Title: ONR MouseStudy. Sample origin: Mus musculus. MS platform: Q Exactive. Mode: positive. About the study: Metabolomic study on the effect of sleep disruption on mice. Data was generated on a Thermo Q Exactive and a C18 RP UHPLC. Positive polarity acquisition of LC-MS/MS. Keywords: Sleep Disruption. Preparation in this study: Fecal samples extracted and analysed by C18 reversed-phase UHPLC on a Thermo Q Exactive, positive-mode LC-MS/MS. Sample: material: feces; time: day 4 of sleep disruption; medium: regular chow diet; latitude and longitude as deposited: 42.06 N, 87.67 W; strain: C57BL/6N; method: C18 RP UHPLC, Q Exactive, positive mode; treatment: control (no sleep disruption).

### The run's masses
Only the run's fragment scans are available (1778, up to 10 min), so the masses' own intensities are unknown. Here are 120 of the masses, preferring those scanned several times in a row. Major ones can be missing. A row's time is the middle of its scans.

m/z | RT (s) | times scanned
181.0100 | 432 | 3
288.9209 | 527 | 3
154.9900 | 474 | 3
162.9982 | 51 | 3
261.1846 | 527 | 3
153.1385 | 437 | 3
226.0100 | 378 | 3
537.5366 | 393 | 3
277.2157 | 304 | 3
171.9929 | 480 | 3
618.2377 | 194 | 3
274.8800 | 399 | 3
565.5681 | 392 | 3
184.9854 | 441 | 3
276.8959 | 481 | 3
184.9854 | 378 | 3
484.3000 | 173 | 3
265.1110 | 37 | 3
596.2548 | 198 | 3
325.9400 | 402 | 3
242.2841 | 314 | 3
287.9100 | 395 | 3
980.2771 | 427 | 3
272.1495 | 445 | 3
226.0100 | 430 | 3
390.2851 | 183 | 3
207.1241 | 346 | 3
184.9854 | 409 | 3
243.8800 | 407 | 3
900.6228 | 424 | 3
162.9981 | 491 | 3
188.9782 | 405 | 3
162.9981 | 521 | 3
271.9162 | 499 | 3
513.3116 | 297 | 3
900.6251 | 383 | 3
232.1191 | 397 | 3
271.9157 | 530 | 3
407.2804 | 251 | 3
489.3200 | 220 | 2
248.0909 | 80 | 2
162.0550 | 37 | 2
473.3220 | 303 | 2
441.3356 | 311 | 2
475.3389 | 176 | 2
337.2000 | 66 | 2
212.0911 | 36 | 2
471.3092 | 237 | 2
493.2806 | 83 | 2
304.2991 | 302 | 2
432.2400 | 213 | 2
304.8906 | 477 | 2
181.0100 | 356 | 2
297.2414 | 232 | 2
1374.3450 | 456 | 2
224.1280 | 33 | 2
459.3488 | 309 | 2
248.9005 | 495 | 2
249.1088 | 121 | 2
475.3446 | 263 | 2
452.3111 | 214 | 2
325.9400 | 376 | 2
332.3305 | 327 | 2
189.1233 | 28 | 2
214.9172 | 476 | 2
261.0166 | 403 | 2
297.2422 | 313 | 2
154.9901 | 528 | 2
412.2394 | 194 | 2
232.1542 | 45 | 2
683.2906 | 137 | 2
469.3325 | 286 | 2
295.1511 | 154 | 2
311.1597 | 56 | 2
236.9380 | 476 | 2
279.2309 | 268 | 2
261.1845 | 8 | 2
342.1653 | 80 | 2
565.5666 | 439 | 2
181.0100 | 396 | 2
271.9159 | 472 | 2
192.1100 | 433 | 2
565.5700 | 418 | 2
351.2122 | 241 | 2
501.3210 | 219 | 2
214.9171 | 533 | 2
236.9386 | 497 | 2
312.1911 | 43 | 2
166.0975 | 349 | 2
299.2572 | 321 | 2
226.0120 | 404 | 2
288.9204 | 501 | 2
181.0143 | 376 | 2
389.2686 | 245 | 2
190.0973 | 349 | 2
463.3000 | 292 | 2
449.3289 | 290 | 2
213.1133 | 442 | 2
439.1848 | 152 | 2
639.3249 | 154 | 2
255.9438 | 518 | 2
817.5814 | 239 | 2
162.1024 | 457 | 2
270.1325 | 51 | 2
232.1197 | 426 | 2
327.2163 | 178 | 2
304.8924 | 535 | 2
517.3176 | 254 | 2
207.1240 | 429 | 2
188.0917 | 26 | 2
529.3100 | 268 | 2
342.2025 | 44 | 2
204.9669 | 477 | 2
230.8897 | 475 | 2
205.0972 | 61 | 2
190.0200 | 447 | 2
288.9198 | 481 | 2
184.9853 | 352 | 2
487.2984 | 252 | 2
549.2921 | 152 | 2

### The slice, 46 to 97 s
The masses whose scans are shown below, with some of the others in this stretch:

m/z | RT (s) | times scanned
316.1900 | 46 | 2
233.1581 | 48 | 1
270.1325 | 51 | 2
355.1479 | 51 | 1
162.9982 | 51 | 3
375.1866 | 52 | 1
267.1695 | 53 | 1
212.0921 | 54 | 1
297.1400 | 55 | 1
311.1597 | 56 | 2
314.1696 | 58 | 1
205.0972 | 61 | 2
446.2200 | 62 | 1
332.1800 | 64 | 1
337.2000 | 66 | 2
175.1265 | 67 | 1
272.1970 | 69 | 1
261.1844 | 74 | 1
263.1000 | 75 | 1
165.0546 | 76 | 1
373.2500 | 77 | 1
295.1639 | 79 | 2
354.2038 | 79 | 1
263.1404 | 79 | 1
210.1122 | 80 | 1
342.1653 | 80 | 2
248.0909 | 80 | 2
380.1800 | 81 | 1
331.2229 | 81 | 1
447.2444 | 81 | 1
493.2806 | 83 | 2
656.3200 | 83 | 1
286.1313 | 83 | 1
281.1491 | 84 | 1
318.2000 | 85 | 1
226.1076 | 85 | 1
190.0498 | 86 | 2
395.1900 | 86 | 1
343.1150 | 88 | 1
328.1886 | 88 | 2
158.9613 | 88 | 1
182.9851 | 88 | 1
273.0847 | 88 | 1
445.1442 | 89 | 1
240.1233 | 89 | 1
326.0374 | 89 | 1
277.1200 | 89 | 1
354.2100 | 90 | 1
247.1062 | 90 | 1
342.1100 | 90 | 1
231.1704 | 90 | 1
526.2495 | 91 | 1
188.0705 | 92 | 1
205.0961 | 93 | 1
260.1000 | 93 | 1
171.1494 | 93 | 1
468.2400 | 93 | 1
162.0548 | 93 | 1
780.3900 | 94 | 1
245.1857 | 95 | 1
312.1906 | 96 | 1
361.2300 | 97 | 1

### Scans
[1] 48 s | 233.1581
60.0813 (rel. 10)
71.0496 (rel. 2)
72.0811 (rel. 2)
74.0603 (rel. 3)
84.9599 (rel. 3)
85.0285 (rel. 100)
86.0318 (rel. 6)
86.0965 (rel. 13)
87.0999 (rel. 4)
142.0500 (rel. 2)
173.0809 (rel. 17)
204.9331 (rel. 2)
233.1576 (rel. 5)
Composition C11H22NO4+; not identified further. Likely class: Fatty Acyls. The selected precursor is its M+1 isotope peak.

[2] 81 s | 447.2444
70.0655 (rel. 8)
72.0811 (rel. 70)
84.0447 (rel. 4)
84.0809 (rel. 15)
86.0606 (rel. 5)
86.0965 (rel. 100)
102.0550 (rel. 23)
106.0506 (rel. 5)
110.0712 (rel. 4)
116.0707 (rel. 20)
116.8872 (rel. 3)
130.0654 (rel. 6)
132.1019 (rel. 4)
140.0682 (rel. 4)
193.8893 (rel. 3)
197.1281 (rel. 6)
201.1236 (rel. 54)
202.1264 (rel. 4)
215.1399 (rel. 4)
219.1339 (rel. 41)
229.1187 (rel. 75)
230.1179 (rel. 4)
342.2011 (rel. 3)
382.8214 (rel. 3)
Likely formula C19H34N4O8 ([M+H]+, ion C19H35N4O8+). Likely class: Polypeptides.
Possible structures for C19H34N4O8 [M+H]+ (probability):
- CCC(C)C(NC(=O)C(CCC(=O)O)NC(=O)C(N)C(C)C)C(=O)NC(CO)C(=O)O (in silico) 16%
- not listed 84%
Peaks:
- 229.1187 = C10H17N2O4+
- 219.1339 = C9H19N2O4+
- 201.1236 = C9H17N2O3+
- 197.1281 = C10H17N2O2+
- 130.0654 = C9H8N+
- 116.0707 = C5H10NO2+
- 110.0712 = C5H8N3+
- 106.0506 = C3H8NO3+
- 102.0550 = C4H8NO2+
- 86.0965 = C5H12N+
- 86.0606 = C4H8NO+
- 84.0809 = C5H10N+
- 84.0447 = C4H6NO+
- 72.0811 = C4H10N+
- 70.0655 = C4H8N+

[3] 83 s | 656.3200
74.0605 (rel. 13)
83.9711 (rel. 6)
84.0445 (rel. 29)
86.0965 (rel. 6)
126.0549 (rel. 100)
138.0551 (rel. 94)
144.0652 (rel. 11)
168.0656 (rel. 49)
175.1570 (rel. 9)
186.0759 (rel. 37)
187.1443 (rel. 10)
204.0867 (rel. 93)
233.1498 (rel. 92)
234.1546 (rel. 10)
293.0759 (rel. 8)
Ion formula probably C26H47N7NaO11+. Another ion of the same compound would help confirm this.
Peaks:
- 187.1443 = C9H19N2O2+
- 168.0656 = C8H10NO3+
- 144.0652 = C6H10NO3+
- 138.0551 = C7H8NO2+
- 126.0549 = C6H8NO2+
- 86.0965 = C5H12N+
- 84.0445 = C4H6NO+
- 74.0605 = C3H8NO+

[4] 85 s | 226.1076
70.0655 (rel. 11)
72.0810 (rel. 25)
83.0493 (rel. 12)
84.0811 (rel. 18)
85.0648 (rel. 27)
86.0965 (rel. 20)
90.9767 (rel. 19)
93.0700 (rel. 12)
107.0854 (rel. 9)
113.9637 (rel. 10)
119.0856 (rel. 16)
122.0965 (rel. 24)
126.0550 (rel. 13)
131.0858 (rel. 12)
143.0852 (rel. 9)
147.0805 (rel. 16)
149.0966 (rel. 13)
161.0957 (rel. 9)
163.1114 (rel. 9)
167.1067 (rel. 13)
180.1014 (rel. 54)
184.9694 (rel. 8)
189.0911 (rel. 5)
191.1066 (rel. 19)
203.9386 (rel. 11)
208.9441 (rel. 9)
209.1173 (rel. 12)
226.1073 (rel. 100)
Likely formula C11H15NO4 ([M+H]+, ion C11H16NO4+).
Peaks:
- 226.1073 = precursor
- 180.1014 = C10H14NO2+ (loss of CH2O2)
- 167.1067 = C10H15O2+ (loss of CHNO2)
- 149.0966 = C10H13O+ (loss of CH3NO3)
- 147.0805 = C10H11O+ (loss of CH5NO3)
- 131.0858 = C10H11+ (loss of CH5NO4)
- 126.0550 = C6H8NO2+
- 122.0965 = C8H12N+
- 119.0856 = C9H11+
- 107.0854 = C8H11+
- 93.0700 = C7H9+
- 86.0965 = C5H12N+
- 85.0648 = C5H9O+
- 84.0811 = C5H10N+
- 83.0493 = C5H7O+
- 72.0810 = C4H10N+
- 70.0655 = C4H8N+

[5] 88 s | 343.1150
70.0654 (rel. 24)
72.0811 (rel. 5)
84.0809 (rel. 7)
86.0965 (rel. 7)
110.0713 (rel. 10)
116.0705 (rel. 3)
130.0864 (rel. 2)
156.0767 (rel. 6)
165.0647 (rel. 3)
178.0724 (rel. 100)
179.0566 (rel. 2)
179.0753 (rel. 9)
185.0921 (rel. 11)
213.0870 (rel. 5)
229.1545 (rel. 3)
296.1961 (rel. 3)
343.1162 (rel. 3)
Low-mass fragments fit 86.0965 C5H12N+, 84.0809 C5H10N+, 70.0654 C4H8N+. Commonly read as 70.0654 (proline immonium), though other structures fit.

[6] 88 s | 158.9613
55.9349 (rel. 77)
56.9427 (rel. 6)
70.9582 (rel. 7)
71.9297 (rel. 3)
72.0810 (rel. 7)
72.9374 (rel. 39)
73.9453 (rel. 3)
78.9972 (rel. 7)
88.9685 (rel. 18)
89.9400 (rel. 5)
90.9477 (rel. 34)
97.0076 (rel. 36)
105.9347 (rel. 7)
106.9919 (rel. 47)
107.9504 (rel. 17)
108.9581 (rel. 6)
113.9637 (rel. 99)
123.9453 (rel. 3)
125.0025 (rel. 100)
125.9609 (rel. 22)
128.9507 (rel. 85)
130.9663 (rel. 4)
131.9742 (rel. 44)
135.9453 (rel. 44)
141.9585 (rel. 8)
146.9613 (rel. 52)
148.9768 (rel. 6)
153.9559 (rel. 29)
Likely inorganic or metal-containing ion.

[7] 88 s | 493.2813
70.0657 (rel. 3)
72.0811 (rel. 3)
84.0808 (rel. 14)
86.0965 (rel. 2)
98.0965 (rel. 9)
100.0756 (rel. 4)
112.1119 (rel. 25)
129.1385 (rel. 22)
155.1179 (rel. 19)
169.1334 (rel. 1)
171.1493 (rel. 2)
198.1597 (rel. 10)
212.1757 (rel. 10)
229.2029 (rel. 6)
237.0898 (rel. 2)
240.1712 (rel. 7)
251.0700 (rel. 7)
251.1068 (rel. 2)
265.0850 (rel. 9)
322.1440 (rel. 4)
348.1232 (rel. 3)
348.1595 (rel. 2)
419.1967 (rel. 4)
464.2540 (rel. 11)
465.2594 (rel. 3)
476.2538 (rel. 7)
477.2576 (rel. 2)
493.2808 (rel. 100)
Tentatively O=C1C2c3cc(ccc3OC2c2ccc(O)cc2)C2CC(O)=NCCCN1CCCCNCCCN2 or a related isomer (C28H36N4O4, [M+H]+). Likely class: 2-arylbenzofuran flavonoids.
Possible structures for C28H36N4O4 [M+H]+ (probability):
- O=C1C2c3cc(ccc3OC2c2ccc(O)cc2)C2CC(O)=NCCCN1CCCCNCCCN2 36%
- O=C1CC2NCCCNCCCCN(CCCN1)C(=O)C1c3c(cccc32)OC1c1ccc(O)cc1 12%
- O=C1CC2NCCCNCCCCN(CCCN1)C(=O)C=Cc1ccc(O)c(c1)Oc1ccc2cc1 9%
- O=C1CC2NCCCCNCCCN(CCCN1)C(=O)C1c3cc2ccc3OC1c1ccc(O)cc1 6%
- not listed 37%
Peaks:
- 493.2808 = precursor
- 476.2538 = C28H34N3O4+ (loss of NH3)
- 464.2540 = C27H34N3O4+ (loss of CH3N)
- 419.1967 = C25H27N2O4+ (loss of C3H10N2)
- 348.1595 = C22H22NO3+
- 348.1232 = C21H18NO4+
- 322.1440 = C20H20NO3+
- 265.0850 = C17H13O3+
- 251.1068 = C17H15O2+
- 251.0700 = C16H11O3+
- 240.1712 = C12H22N3O2+
- 229.2029 = C11H25N4O+
- 212.1757 = C11H22N3O+
- 198.1597 = C10H20N3O+
- 171.1493 = C9H19N2O+
- 169.1334 = C9H17N2O+
- 155.1179 = C8H15N2O+
- 129.1385 = C7H17N2+
- 112.1119 = C7H14N+
- 100.0756 = C5H10NO+
- 98.0965 = C6H12N+
- 86.0965 = C5H12N+
- 84.0808 = C5H10N+
- 72.0811 = C4H10N+
- 70.0657 = C4H8N+

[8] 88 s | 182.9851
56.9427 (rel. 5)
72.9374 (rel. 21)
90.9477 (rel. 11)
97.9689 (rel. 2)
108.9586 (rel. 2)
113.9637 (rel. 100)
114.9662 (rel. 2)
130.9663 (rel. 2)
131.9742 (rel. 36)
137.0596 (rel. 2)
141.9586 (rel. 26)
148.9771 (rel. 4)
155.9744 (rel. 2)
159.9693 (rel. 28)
Likely inorganic or metal-containing ion.

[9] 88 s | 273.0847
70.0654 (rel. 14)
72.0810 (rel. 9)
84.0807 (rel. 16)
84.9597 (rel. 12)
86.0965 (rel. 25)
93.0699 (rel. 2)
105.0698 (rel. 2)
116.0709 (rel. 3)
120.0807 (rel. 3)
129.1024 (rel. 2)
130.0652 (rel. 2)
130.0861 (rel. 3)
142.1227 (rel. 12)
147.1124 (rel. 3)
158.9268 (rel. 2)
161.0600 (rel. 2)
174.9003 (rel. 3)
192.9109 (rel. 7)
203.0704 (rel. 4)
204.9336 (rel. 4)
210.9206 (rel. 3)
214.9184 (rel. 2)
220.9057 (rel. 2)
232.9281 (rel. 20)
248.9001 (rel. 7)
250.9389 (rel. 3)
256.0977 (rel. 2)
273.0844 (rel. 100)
Low-mass fragments fit 147.1124 C6H15N2O2+, 130.0652 C9H8N+, 120.0807 C8H10N+, 116.0709 C5H10NO2+, 105.0698 C8H9+, 93.0699 C7H9+, 86.0965 C5H12N+, 84.0807 C5H10N+, 72.0810 C4H10N+, 70.0654 C4H8N+. Commonly read as 86.0965 (leucine or isoleucine immonium), 84.0807 (lysine or pipecolate immonium), 70.0654 (proline immonium), though other structures fit.

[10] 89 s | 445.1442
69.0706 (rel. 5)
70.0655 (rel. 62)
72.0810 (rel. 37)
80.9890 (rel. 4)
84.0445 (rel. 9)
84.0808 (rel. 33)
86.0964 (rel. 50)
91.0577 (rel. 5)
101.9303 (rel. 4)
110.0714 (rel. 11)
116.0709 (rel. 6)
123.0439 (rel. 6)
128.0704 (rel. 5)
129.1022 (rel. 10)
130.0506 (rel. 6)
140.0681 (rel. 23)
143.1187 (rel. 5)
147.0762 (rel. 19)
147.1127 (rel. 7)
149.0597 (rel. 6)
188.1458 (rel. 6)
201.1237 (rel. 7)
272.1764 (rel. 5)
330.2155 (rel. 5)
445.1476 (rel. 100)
Low-mass fragments fit 147.0762 C5H11N2O3+, 143.1187 C7H15N2O+, 130.0506 C5H8NO3+, 116.0709 C5H10NO2+, 86.0964 C5H12N+, 84.0808 C5H10N+, 84.0445 C4H6NO+, 72.0810 C4H10N+, 70.0655 C4H8N+, 69.0706 C5H9+. Commonly read as 86.0964 (leucine or isoleucine immonium), 84.0808 (lysine or pipecolate immonium), 70.0655 (proline immonium), though other structures fit.

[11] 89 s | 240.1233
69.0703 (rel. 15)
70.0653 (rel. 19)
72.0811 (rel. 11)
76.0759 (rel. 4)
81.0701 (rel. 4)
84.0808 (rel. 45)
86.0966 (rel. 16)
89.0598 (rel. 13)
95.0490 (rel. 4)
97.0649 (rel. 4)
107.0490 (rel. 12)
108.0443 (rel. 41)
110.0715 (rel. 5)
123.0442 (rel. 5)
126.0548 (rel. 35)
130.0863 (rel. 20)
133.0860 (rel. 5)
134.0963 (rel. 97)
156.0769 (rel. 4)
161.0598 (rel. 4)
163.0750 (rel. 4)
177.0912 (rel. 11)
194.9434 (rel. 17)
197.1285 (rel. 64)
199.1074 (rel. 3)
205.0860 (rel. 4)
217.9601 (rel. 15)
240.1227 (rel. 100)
Likely formula C12H17NO4 ([M+H]+, ion C12H18NO4+). This scan alone may not settle the call.
Peaks:
- 240.1227 = precursor
- 177.0912 = C11H13O2+ (loss of CH5NO2)
- 134.0963 = C9H12N+
- 133.0860 = C6H13O3+
- 130.0863 = C6H12NO2+
- 126.0548 = C6H8NO2+
- 123.0442 = C7H7O2+
- 108.0443 = C6H6NO+
- 107.0490 = C7H7O+
- 97.0649 = C6H9O+
- 89.0598 = C4H9O2+
- 86.0966 = C5H12N+
- 84.0808 = C5H10N+
- 81.0701 = C6H9+
- 72.0811 = C4H10N+
- 70.0653 = C4H8N+
- 69.0703 = C5H9+

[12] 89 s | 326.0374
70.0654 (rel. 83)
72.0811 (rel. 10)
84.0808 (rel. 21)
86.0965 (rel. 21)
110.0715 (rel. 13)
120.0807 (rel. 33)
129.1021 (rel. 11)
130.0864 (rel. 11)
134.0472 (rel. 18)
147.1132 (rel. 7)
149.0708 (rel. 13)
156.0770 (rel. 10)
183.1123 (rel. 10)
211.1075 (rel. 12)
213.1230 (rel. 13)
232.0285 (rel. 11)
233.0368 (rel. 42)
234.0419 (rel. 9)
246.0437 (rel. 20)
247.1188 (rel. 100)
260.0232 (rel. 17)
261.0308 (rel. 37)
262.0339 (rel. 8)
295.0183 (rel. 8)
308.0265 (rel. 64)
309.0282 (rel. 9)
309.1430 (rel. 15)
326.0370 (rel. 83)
Composition C11H12N5O3S2+; not identified further.
Peaks:
- 326.0370 = precursor
- 308.0265 = C11H10N5O2S2+ (loss of H2O)
- 261.0308 = C10H7N5O2S+•
- 260.0232 = C10H6N5O2S+
- 246.0437 = C10H8N5OS+ (loss of CH4O2S)
- 232.0285 = C9H6N5OS+ (loss of C2H6O2S)
- 149.0708 = C8H9N2O+
- 120.0807 = C8H10N+
- 110.0715 = C5H8N3+
- 70.0654 = C4H8N+

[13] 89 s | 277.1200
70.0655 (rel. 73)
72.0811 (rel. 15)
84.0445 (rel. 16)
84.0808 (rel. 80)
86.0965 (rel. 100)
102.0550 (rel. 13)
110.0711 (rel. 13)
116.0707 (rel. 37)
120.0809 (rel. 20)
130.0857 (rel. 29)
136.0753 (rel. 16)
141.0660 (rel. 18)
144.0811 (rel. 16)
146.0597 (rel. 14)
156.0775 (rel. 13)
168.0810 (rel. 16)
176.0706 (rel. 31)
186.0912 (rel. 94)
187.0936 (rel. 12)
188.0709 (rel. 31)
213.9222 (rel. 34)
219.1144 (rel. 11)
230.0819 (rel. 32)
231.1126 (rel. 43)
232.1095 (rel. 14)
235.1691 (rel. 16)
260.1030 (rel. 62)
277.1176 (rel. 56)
Likely formula C14H16N2O4 ([M+H]+, ion C14H17N2O4+).
Peaks:
- 277.1176 = precursor
- 231.1126 = C13H15N2O2+ (loss of CH2O2)
- 230.0819 = C13H12NO3+ (loss of CH5NO)
- 188.0709 = C11H10NO2+ (loss of C3H7NO2)
- 186.0912 = C12H12NO+ (loss of C2H5NO3)
- 176.0706 = C10H10NO2+
- 168.0810 = C12H10N+
- 146.0597 = C9H8NO+
- 144.0811 = C10H10N+
- 141.0660 = C6H9N2O2+
- 136.0753 = C8H10NO+
- 130.0857 = C6H12NO2+
- 120.0809 = C8H10N+
- 116.0707 = C5H10NO2+
- 102.0550 = C4H8NO2+
- 86.0965 = C5H12N+
- 84.0808 = C5H10N+
- 84.0445 = C4H6NO+
- 72.0811 = C4H10N+
- 70.0655 = C4H8N+

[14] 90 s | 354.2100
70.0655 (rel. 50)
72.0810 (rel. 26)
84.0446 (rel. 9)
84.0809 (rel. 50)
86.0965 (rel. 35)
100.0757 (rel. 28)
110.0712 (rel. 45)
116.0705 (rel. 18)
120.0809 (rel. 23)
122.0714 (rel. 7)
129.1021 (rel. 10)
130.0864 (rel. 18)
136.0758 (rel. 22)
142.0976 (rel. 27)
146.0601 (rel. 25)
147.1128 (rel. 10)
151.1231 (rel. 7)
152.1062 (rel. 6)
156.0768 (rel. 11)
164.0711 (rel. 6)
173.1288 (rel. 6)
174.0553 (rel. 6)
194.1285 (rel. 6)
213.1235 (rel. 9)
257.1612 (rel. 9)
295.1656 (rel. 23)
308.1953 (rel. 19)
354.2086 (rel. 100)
Ion formula probably C14H29N5NaO4+. Another ion of the same compound would help confirm this.
Peaks:
- 354.2086 = precursor
- 257.1612 = C11H21N4O3+ (loss of C3H8NNaO)
- 194.1285 = C10H16N3O+
- 174.0553 = C10H8NO2+
- 164.0711 = C9H10NO2+
- 156.0768 = C6H10N3O2+
- 152.1062 = C9H14NO+
- 151.1231 = C9H15N2+
- 147.1128 = C6H15N2O2+
- 146.0601 = C9H8NO+
- 142.0976 = C6H12N3O+
- 136.0758 = C8H10NO+
- 130.0864 = C6H12NO2+
- 129.1021 = C6H13N2O+
- 122.0714 = C6H8N3+
- 120.0809 = C8H10N+
- 116.0705 = C5H10NO2+
- 110.0712 = C5H8N3+
- 100.0757 = C5H10NO+
- 86.0965 = C5H12N+
- 84.0809 = C5H10N+
- 84.0446 = C4H6NO+
- 72.0810 = C4H10N+
- 70.0655 = C4H8N+

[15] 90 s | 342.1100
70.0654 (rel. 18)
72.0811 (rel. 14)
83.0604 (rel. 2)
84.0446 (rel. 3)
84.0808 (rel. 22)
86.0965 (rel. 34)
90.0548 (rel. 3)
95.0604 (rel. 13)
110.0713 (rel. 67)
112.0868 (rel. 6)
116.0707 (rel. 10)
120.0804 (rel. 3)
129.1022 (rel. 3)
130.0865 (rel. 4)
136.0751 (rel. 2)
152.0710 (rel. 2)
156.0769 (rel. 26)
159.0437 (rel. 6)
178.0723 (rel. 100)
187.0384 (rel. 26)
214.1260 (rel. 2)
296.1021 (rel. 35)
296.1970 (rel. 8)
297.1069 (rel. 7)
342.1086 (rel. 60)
Likely formula C17H15N3O5 ([M+H]+, ion C17H16N3O5+).
Peaks:
- 342.1086 = precursor
- 296.1021 = C16H14N3O3+ (loss of CH2O2)
- 187.0384 = C11H7O3+
- 159.0437 = C10H7O2+
- 156.0769 = C6H10N3O2+
- 116.0707 = C5H10NO2+
- 112.0868 = C5H10N3+
- 110.0713 = C5H8N3+
- 95.0604 = C5H7N2+
- 84.0808 = C5H10N+
- 70.0654 = C4H8N+

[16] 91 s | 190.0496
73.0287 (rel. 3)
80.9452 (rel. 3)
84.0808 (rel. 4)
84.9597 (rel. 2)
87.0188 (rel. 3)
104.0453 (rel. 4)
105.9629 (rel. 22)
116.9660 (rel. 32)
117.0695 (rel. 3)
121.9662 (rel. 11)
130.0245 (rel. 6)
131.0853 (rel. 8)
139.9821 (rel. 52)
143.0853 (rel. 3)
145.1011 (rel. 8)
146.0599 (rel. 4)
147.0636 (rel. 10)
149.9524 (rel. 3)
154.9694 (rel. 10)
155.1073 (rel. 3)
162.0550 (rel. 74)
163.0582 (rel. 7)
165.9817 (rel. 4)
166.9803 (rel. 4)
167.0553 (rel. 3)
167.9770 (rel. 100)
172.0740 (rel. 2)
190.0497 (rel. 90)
Composition C10H8NO3+; not identified further. Much of the strong signal is not assigned to this ion.

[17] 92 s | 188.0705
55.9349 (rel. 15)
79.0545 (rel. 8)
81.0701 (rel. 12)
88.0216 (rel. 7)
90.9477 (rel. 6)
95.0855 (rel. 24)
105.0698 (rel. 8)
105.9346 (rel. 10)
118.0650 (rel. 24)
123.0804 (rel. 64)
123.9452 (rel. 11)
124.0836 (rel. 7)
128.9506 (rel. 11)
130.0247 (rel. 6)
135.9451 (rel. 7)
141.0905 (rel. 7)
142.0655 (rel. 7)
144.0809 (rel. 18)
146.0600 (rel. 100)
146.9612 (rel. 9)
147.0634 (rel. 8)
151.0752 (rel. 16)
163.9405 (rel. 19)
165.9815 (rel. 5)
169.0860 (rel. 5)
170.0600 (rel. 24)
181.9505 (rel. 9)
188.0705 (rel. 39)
Composition C11H10NO2+; not identified further.

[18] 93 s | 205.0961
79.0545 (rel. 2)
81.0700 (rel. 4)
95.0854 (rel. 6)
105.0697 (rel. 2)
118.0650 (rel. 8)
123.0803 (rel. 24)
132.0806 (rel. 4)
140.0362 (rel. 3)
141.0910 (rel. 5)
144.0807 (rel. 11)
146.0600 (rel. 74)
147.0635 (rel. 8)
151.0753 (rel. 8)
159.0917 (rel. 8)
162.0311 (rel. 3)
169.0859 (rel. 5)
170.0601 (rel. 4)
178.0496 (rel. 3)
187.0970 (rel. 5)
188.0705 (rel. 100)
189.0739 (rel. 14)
Tentative: Tryptophan (C11H12N2O2, [M+H]+), NC(Cc1c[nH]c2ccccc12)C(=O)O, or a close isomer. The isomer O=C(O)CNCc1c[nH]c2ccccc12 fits about as well. (Organoheterocyclic compounds / Indoles and derivatives).
Peaks:
- 188.0705 = C11H10NO2+ (loss of NH3)
- 170.0601 = C11H8NO+ (loss of H2O + NH3)
- 159.0917 = C10H11N2+ (loss of CH2O2)
- 146.0600 = C9H8NO+ (loss of C2H5NO)
- 144.0807 = C10H10N+ (loss of CH3NO2)
- 132.0806 = C9H10N+ (loss of C2H3NO2)
- 118.0650 = C8H8N+ (loss of C3H5NO2)

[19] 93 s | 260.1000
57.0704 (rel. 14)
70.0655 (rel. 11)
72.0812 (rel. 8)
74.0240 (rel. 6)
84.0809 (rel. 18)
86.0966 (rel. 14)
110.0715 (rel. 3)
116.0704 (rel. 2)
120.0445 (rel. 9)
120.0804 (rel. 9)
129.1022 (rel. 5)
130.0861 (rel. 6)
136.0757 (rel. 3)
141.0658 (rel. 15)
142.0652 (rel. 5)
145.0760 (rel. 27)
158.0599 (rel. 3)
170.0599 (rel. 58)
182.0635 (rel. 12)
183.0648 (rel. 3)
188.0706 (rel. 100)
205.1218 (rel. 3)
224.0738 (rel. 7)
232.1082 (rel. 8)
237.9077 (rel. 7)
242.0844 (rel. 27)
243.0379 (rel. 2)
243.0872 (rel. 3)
Composition C13H14N3O3+; not identified further. Likely class: Carboxylic acids and derivatives.
Peaks:
- 232.1082 = C12H14N3O2+ (loss of CO)
- 188.0706 = C11H10NO2+ (loss of C2H4N2O)
- 170.0599 = C11H8NO+ (loss of C2H6N2O2)
- 145.0760 = C9H9N2+
- 142.0652 = C10H8N+
- 141.0658 = C6H9N2O2+
- 120.0804 = C8H10N+
- 120.0445 = C7H6NO+
- 84.0809 = C5H10N+
- 74.0240 = C2H4NO2+
- 70.0655 = C4H8N+
- 57.0704 = C4H9+

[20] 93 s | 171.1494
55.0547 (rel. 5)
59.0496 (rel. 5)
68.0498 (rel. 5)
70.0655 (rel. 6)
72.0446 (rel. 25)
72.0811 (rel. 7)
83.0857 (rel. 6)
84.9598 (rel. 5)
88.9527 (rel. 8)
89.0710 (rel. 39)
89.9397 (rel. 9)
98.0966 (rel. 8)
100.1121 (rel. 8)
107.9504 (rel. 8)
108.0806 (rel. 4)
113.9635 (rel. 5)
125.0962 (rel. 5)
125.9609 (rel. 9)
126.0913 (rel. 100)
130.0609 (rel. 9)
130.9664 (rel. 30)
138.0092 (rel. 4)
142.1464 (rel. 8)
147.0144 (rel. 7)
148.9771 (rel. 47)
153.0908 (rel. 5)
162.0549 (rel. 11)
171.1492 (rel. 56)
Likely formula C9H18N2O ([M+H]+, ion C9H19N2O+). This scan alone may not settle the call.
Peaks:
- 171.1492 = precursor
- 126.0913 = C7H12NO+ (loss of C2H7N)
- 125.0962 = C8H13O+ (loss of CH6N2)
- 108.0806 = C7H10N+
- 100.1121 = C6H14N+ (loss of C3H5NO)
- 98.0966 = C6H12N+ (loss of C3H7NO)
- 89.0710 = C3H9N2O+ (loss of C6H10)
- 83.0857 = C6H11+ (loss of C3H8N2O)
- 72.0811 = C4H10N+ (loss of C5H9NO)
- 72.0446 = C3H6NO+ (loss of C6H13N)
- 70.0655 = C4H8N+
- 68.0498 = C4H6N+
- 59.0496 = C3H7O+
- 55.0547 = C4H7+

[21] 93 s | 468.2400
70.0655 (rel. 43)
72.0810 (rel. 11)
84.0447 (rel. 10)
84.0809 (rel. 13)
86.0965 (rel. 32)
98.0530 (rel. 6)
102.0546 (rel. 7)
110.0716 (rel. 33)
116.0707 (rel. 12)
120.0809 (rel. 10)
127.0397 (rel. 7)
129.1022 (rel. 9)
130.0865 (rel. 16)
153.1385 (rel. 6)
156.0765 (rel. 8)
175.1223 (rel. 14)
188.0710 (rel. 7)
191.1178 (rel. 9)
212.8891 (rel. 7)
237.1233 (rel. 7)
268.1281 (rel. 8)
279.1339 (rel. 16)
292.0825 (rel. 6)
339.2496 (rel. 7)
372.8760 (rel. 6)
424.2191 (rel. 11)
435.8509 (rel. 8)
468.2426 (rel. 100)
Low-mass fragments fit 153.1385 C9H17N2+, 127.0397 C6H7O3+, 120.0809 C8H10N+, 116.0707 C5H10NO2+, 102.0546 C4H8NO2+, 86.0965 C5H12N+, 84.0809 C5H10N+, 84.0447 C4H6NO+, 72.0810 C4H10N+, 70.0655 C4H8N+. Commonly read as 120.0809 (phenylalanine immonium), 86.0965 (leucine or isoleucine immonium), 84.0809 (lysine or pipecolate immonium), though other structures fit.

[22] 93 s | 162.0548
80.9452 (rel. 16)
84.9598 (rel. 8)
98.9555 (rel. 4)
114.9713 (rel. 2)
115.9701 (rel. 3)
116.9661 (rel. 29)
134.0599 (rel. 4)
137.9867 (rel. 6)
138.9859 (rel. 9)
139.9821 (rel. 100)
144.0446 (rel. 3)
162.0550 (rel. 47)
Composition C9H8NO2+; not identified further. Possibly formed in the source. Much of the strong signal is not assigned to this ion.

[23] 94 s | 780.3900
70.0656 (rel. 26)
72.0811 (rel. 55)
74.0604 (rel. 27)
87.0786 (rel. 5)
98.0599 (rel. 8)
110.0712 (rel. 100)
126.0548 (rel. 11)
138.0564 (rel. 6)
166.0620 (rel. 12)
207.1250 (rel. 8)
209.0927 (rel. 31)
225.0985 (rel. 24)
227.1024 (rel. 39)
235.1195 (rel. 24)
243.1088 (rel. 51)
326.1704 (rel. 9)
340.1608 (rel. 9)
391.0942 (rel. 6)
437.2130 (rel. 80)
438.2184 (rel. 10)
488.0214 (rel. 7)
Ion formula probably C34H54N9O12+.
Possible structures for C34H53N9O12 [M+H]+ (probability):
- CC(=O)NC(C(=O)NC(C(=O)NC(C(=O)N1CCCC1C(=O)N1CCCC1C(=O)NC(Cc1cnc[nH]1)C(=O)NC(CO)C(=O)O)C(C)C)C(C)O)C(C)O (in silico) 16%
- not listed 84%
Peaks:
- 235.1195 = C11H15N4O2+
- 209.0927 = C10H13N2O3+
- 207.1250 = C10H15N4O+
- 166.0620 = C7H8N3O2+
- 126.0548 = C6H8NO2+
- 110.0712 = C5H8N3+
- 98.0599 = C5H8NO+
- 74.0604 = C3H8NO+
- 72.0811 = C4H10N+
- 70.0656 = C4H8N+

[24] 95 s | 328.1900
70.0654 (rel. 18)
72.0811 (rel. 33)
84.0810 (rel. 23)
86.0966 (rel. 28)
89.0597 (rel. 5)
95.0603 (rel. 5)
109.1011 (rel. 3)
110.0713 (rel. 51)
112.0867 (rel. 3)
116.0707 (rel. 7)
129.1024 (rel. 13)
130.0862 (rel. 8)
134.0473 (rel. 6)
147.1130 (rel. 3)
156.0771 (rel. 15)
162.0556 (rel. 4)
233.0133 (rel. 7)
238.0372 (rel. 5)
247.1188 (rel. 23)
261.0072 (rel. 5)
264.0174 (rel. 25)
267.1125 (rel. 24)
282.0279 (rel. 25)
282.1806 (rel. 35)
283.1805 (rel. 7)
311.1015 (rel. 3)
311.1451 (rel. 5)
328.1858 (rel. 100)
Low-mass fragments fit 116.0707 C5H10NO2+, 109.1011 C8H13+, 95.0603 C5H7N2+, 89.0597 C4H9O2+, 86.0966 C5H12N+, 84.0810 C5H10N+, 72.0811 C4H10N+, 70.0654 C4H8N+. Commonly read as 86.0966 (leucine or isoleucine immonium), 84.0810 (lysine or pipecolate immonium), 70.0654 (proline immonium), though other structures fit.

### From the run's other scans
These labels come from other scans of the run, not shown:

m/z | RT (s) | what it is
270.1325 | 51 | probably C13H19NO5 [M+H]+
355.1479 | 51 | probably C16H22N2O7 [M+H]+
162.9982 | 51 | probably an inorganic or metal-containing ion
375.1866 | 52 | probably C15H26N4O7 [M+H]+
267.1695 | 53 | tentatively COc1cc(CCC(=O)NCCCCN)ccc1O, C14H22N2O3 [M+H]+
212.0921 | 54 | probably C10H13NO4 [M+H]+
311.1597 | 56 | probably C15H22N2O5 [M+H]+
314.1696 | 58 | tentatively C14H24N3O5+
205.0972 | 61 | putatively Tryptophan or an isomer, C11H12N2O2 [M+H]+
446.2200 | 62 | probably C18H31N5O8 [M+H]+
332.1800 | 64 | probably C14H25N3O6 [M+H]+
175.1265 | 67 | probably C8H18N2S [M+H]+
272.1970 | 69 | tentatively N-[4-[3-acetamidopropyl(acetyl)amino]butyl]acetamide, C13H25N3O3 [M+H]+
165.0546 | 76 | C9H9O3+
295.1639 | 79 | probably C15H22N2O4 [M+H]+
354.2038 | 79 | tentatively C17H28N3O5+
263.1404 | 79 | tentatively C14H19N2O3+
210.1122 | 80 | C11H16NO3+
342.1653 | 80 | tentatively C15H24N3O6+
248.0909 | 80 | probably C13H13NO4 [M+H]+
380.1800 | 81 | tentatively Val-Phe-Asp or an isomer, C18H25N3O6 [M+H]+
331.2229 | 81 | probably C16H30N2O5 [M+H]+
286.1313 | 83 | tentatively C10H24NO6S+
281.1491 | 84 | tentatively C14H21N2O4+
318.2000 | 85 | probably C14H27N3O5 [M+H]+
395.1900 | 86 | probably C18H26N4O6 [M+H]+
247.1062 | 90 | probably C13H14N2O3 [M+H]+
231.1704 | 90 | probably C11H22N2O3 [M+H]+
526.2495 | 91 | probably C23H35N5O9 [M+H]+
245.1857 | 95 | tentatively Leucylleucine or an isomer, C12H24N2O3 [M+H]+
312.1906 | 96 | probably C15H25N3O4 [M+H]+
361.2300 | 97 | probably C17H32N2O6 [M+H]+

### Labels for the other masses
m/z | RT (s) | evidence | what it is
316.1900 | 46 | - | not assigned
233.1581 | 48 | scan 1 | perhaps an isotope peak of C11H22NO4+
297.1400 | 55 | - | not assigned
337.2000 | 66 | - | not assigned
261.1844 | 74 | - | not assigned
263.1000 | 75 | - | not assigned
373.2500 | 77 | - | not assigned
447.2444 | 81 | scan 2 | probably C19H34N4O8 [M+H]+
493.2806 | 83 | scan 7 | tentatively O=C1C2c3cc(ccc3OC2c2ccc(O)cc2)C2CC(O)=NCCCN1CCCCNCCCN2 or an isomer, C28H36N4O4 [M+H]+
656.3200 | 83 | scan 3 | tentatively C26H47N7NaO11+
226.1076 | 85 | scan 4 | probably C11H15NO4 [M+H]+
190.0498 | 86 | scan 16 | probably C10H8NO3+ (the spectrum may be mixed)
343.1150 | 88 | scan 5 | not assigned
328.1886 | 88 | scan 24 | not assigned
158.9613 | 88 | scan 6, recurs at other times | probably an inorganic or metal-containing ion (perhaps background, or a peak's tail)
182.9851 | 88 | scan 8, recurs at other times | probably an inorganic or metal-containing ion (perhaps background, or a peak's tail)
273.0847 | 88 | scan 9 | not assigned
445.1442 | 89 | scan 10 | not assigned
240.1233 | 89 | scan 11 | probably C12H17NO4 [M+H]+
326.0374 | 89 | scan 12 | C11H12N5O3S2+
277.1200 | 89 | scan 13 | probably C14H16N2O4 [M+H]+
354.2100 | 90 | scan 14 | tentatively C14H29N5NaO4+
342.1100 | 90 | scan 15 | probably C17H15N3O5 [M+H]+
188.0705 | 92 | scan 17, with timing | probably [M+H-NH3]+ of the molecule that gives 205.0961 (tentatively Tryptophan or an isomer)
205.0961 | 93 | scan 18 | tentatively Tryptophan or an isomer, C11H12N2O2 [M+H]+
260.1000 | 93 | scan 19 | C13H14N3O3+
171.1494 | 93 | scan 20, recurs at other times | probably C9H18N2O [M+H]+ (perhaps background, or a peak's tail)
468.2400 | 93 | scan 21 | not assigned
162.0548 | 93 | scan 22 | probably C9H8NO2+ (the spectrum may be mixed)
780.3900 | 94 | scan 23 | tentatively C34H54N9O12+

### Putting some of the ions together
- At 93 s, 2 masses probably come from one molecule, tentatively Tryptophan or an isomer (C11H12N2O2): 205.0961 [M+H]+ and 188.0705 [M+H-NH3]+.